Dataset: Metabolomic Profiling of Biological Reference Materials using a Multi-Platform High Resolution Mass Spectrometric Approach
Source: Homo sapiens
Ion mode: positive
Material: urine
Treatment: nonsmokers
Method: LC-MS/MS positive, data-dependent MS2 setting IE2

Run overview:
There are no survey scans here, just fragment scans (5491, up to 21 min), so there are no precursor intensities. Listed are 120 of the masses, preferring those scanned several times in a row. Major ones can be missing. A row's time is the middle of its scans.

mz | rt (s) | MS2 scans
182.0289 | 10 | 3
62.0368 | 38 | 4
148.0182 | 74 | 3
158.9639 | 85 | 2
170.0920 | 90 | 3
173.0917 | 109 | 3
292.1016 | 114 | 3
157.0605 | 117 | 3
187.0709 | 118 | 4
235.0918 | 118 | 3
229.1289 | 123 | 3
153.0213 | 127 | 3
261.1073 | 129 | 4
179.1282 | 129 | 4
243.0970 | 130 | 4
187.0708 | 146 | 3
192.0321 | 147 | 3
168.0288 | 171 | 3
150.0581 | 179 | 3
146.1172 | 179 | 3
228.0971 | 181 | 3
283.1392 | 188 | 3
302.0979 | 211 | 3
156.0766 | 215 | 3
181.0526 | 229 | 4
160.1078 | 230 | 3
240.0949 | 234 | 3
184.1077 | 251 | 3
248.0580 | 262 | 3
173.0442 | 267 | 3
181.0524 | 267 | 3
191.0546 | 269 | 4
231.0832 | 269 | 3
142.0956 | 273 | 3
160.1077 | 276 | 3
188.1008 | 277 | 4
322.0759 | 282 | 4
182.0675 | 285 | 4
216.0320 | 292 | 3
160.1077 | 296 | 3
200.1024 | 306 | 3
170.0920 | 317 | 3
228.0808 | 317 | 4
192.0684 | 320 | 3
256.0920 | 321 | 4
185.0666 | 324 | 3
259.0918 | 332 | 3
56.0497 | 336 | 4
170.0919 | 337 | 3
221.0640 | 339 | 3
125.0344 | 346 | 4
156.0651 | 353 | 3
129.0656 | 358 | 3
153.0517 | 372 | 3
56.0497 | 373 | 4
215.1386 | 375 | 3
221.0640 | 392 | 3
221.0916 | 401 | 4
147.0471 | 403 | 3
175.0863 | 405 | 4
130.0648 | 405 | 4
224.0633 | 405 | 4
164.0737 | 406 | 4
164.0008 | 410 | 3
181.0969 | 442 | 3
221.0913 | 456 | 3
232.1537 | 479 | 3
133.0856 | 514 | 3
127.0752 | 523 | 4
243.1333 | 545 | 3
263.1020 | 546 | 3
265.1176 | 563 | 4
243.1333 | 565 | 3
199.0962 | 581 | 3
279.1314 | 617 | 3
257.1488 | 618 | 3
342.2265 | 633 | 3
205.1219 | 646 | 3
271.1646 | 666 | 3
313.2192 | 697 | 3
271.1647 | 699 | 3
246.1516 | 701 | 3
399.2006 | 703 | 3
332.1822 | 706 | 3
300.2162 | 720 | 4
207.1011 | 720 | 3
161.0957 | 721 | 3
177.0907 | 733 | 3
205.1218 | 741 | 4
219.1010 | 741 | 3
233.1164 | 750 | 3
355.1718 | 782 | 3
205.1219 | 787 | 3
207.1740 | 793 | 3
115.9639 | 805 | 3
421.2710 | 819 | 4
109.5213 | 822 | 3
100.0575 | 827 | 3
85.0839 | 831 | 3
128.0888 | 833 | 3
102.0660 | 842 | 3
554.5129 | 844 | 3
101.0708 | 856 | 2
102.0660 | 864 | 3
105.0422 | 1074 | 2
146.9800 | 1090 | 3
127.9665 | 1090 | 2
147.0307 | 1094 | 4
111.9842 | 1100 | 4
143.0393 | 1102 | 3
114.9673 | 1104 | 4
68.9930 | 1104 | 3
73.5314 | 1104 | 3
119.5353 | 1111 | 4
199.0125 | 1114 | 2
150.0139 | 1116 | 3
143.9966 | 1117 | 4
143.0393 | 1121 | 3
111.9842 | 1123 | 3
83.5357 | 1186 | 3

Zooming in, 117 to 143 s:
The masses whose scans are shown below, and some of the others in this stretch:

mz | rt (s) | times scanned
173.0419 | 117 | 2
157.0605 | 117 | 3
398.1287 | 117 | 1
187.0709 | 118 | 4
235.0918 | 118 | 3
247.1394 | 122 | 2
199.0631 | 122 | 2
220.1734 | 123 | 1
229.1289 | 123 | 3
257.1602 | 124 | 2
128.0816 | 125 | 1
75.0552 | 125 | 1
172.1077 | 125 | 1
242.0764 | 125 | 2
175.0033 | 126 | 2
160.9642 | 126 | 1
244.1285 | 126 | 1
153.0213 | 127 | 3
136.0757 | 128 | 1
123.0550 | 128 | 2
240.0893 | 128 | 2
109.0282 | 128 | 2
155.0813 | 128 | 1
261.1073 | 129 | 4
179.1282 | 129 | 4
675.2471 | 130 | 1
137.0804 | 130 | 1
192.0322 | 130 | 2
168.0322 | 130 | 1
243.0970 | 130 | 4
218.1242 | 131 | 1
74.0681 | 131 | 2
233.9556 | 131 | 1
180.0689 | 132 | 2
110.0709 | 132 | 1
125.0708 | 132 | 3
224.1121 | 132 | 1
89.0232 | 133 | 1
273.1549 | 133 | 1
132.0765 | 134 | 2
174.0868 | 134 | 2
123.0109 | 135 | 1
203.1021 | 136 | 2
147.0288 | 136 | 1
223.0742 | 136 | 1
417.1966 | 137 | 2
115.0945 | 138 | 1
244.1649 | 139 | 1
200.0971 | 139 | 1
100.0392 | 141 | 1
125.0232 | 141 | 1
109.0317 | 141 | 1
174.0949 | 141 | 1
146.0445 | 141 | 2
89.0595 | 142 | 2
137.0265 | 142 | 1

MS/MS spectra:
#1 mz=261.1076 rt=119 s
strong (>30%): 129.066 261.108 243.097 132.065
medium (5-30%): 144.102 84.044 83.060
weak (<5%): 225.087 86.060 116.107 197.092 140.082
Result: Fragment formulas: 243.097 C10H15N2O5+, 144.102 C7H14NO2+, 132.065 C5H10NO3+, 129.066 C5H9N2O2+, 84.044 C4H6NO+, 83.060 C4H7N2+. Likely formula C10H16N2O6 ([M+H]+, ion C10H17N2O6+).

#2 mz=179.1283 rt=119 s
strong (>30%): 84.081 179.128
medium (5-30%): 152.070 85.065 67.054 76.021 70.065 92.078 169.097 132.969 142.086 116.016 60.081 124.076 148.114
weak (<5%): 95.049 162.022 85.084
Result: Ion formula probably C9H15N4+. This spectrum alone may not be enough to confirm it.

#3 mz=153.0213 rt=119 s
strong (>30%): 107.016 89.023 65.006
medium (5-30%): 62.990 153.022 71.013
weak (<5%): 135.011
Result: Likely formula C4H8O4S ([M+H]+, ion C4H9O4S+).
Possible structures for C4H8O4S [M+H]+ (probability):
2-hydroxy-3-methylsulfinylpropanoic acid, C[S+]([O-])CC(O)C(=O)O (in silico) (20%)
3-Hydroxy-3-(methyl-sulphinyl)-propanoic acid, C[S+]([O-])C(O)CC(=O)O (5%)
other (75%)

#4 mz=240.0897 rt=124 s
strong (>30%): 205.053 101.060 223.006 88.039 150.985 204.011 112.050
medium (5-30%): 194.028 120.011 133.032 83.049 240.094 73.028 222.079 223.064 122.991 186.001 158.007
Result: Likely formula C8H17NO5S ([M+H]+, ion C8H18NO5S+).
Possible structures for C8H17NO5S [M+H]+ (probability):
NC(CSCC(O)CC(O)CO)C(=O)O (in silico) (5%)
NC(CSCCC(O)C(O)CO)C(=O)O (in silico) (5%)
other (90%)

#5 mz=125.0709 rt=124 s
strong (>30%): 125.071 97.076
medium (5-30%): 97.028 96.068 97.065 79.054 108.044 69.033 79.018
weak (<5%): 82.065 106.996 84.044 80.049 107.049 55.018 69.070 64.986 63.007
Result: Neutral losses: NH3 to 108.044, CO to 97.076, HNCO to 82.065. Likely formula C6H8N2O ([M+H]+, ion C6H9N2O+).

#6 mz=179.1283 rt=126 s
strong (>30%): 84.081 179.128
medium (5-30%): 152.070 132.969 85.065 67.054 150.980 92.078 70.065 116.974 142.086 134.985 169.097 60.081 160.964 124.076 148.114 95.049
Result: Ion formula probably C9H15N4+. This spectrum alone may not be enough to confirm it.

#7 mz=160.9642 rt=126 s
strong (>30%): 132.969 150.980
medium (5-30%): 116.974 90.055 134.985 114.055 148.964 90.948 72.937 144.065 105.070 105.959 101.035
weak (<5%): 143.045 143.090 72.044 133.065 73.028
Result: Likely inorganic or metal-containing ion.

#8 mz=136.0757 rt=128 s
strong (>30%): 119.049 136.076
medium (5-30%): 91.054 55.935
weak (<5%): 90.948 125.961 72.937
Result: Peaks explained: 119.049 C8H7O+, 91.054 C7H7+. Composition C8H10NO+; not identified further.

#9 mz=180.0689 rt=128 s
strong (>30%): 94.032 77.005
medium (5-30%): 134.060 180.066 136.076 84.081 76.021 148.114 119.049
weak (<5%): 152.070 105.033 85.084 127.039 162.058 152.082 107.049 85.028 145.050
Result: Ranked ion formulas (unconfirmed): C6H14NO3S+ 0.70. If right, neutral C6H13NO3S, [M+H]+. If C6H14NO3S+: fragment formulas: 94.032 C2H8NOS+, 84.081 C5H10N+, 77.005 C2H5OS+.

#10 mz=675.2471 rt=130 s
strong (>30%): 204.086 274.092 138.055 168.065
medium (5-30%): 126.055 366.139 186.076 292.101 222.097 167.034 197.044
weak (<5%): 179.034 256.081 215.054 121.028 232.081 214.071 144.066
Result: [M+H]+ of C25H42N2O19: 3'-SLN, CC(=O)NC1C(O)OC(CO)C(OC2OC(CO)C(O)C(OC3(C(=O)O)CC(O)C(NC(C)=O)C(C(O)C(O)CO)O3)C2O)C1O, or an isomer much like it.

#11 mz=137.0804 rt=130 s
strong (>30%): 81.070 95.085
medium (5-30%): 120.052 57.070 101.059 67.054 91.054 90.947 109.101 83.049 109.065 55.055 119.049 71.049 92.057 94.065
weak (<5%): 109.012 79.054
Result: Small ions: 94.065 C6H8N+, 71.049 C4H7O+, 57.070 C4H9+.

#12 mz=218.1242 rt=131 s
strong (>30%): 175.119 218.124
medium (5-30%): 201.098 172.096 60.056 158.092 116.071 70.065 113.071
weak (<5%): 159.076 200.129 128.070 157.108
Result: Likely formula C7H15N5O3 ([M+H]+, ion C7H16N5O3+).
Possible structures for C7H15N5O3 [M+H]+ (probability):
NC(=O)NC(CCCN=C(N)N)C(=O)O (49%)
other (51%)

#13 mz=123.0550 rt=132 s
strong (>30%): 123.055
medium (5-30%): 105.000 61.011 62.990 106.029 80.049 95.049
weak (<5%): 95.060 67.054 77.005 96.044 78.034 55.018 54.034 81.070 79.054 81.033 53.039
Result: Neutral losses: NH3 to 106.029, HCN to 96.044, CO to 95.060, HNCO to 80.049. Likely formula C6H6N2O ([M+H]+, ion C6H7N2O+).

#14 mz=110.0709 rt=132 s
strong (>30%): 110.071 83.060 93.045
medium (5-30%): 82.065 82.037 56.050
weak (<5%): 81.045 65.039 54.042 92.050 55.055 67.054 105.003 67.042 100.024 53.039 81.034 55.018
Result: Composition C5H8N3+; not identified further.

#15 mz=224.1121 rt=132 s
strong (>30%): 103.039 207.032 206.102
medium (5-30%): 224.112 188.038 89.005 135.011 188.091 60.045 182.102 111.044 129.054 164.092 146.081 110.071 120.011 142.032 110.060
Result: Likely formula C8H17NO6 ([M+H]+, ion C8H18NO6+).
Possible structures for C8H17NO6 [M+H]+ (probability):
N-(1,3,4,5,6-pentahydroxyhexan-2-yl)acetamide, CC(=O)NC(CO)C(O)C(O)C(O)CO (18%)
N-[(2S,3R,4R,5R)-2,3,4,5,6-pentahydroxyhexyl]acetamide, CC(=O)NCC(O)C(O)C(O)C(O)CO (9%)
other (73%)

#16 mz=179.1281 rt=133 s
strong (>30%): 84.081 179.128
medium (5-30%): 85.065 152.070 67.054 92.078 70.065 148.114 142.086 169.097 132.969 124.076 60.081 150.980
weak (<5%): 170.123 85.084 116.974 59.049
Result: Ion formula probably C9H15N4+. This spectrum alone may not be enough to confirm it.

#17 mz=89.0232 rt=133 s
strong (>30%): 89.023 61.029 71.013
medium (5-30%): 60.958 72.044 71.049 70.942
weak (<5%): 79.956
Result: Composition C3H5O3+; not identified further. May be an in-source fragment.

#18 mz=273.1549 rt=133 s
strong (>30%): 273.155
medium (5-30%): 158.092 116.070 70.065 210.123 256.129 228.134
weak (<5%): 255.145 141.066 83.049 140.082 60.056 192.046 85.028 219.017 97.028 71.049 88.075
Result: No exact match. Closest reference: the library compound, Cc1[nH]c(NCCCC(N)C(=O)O)nc1O ([M+H]+ 229.1295), shifted by +44.0262 (+C2H4O). That gives C11H20N4O4 ([M+H]+). Treat the relationship as a lead only.

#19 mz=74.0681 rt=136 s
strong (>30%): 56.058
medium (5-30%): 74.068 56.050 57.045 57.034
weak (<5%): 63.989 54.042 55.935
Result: Neutral losses: H2O to 56.058. Composition C4H9O+; not identified further. The selected precursor is its M+1 isotope peak.

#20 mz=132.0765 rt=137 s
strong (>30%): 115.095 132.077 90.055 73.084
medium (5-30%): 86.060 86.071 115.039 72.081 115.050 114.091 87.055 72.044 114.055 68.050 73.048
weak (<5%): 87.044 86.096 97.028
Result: Neutral losses: NH3 to 115.050, CH2O2 to 86.071. Fragments: 115.050 C4H7N2O2+, 90.055 C3H8NO2+, 86.071 C3H8N3+. Composition C4H10N3O2+; not identified further.

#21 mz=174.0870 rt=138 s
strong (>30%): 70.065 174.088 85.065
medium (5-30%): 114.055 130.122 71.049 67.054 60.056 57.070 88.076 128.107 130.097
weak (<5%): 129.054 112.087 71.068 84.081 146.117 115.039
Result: Assigned product ions: 85.065 C5H9O+, 70.065 C4H8N+. Likely formula C6H11N3O3 ([M+H]+, ion C6H12N3O3+).
Possible structures for C6H11N3O3 [M+H]+ (probability):
2-oxoarginine, N=C(N)NCCCC(=O)C(=O)O (38%)
5-(hydrazinylmethylideneamino)-2-oxopentanoic acid, NN=CNCCCC(=O)C(=O)O (6%)
other (56%)

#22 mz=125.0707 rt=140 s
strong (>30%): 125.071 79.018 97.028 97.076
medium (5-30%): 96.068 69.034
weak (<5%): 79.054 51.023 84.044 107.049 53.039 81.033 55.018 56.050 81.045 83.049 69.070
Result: Neutral losses: CO to 97.076. Likely formula C6H8N2O ([M+H]+, ion C6H9N2O+). A better scan would help confirm this.

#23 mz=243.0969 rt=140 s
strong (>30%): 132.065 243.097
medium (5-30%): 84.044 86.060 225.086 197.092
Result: This mass peaks at the same time as that of scan 1, and together they fit one molecule, C10H16N2O6, as [M+H]+ there and [M+H-H2O]+ here. That would make the ion C10H15N2O5+.

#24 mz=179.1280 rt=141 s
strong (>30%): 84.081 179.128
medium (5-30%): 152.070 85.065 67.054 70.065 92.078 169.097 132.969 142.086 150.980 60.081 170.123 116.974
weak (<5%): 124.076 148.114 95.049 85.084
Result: Ion formula probably C9H15N4+. This spectrum alone may not be enough to confirm it.

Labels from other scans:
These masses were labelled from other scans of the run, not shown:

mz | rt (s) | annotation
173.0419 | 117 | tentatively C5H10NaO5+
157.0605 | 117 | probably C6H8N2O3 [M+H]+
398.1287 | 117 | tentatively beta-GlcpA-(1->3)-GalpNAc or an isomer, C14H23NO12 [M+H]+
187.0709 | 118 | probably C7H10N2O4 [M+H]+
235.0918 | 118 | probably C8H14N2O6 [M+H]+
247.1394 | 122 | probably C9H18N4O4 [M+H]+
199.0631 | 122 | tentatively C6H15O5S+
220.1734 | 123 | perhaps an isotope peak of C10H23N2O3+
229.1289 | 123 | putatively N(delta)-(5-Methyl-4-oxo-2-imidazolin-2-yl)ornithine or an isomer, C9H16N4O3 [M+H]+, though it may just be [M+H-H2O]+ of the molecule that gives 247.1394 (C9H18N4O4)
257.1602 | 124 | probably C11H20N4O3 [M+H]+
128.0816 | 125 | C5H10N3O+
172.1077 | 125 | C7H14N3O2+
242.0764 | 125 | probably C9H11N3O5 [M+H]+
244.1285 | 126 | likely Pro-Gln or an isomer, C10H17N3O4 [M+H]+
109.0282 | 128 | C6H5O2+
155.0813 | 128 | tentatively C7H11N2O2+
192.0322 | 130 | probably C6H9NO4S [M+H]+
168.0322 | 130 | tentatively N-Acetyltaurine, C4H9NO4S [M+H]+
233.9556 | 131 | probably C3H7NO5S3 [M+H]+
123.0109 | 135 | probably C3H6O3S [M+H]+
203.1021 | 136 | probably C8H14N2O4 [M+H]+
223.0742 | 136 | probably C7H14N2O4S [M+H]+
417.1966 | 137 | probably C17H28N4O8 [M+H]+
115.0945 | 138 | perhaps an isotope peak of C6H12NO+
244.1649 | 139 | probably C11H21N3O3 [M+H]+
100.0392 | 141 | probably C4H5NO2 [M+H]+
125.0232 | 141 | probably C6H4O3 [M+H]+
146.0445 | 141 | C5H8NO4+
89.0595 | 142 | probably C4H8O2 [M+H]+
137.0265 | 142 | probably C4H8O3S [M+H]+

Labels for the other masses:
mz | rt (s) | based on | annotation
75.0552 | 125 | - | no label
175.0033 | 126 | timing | probably [M+Na]+ of the molecule that gives 153.0213 (C4H8O4S)
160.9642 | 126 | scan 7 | probably an inorganic or metal-containing ion
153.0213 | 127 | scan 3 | probably C4H8O4S [M+H]+
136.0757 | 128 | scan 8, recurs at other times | C8H10NO+ (perhaps background, or a peak's tail)
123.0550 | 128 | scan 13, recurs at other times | probably C6H6N2O [M+H]+ (perhaps background, or a peak's tail)
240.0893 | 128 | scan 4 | probably C8H17NO5S [M+H]+
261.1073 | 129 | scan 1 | probably C10H16N2O6 [M+H]+
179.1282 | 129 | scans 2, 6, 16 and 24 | tentatively C9H15N4+
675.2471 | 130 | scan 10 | 3'-SLN or an isomer, C25H42N2O19 [M+H]+
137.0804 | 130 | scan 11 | no label
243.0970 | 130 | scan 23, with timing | probably [M+H-H2O]+ of the molecule that gives 261.1073 (C10H16N2O6)
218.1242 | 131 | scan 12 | probably C7H15N5O3 [M+H]+
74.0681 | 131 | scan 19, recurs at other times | perhaps an isotope peak of C4H9O+ (perhaps background, or a peak's tail)
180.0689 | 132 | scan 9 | no label
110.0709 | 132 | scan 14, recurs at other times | C5H8N3+ (perhaps background, or a peak's tail)
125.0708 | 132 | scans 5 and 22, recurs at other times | probably C6H8N2O [M+H]+ (perhaps background, or a peak's tail)
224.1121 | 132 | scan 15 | probably C8H17NO6 [M+H]+
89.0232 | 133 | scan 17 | C3H5O3+
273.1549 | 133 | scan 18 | probably C11H20N4O4 [M+H]+
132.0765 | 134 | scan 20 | probably C4H10N3O2+
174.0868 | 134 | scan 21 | probably C6H11N3O3 [M+H]+
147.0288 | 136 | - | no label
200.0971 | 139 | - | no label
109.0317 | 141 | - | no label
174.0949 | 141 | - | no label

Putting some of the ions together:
- At 127 s, 2 masses probably come from one molecule, C4H8O4S: 153.0213 [M+H]+ and 175.0033 [M+Na]+.
- At 129 s, 2 masses probably come from one molecule, C10H16N2O6: 261.1073 [M+H]+ and 243.0970 [M+H-H2O]+.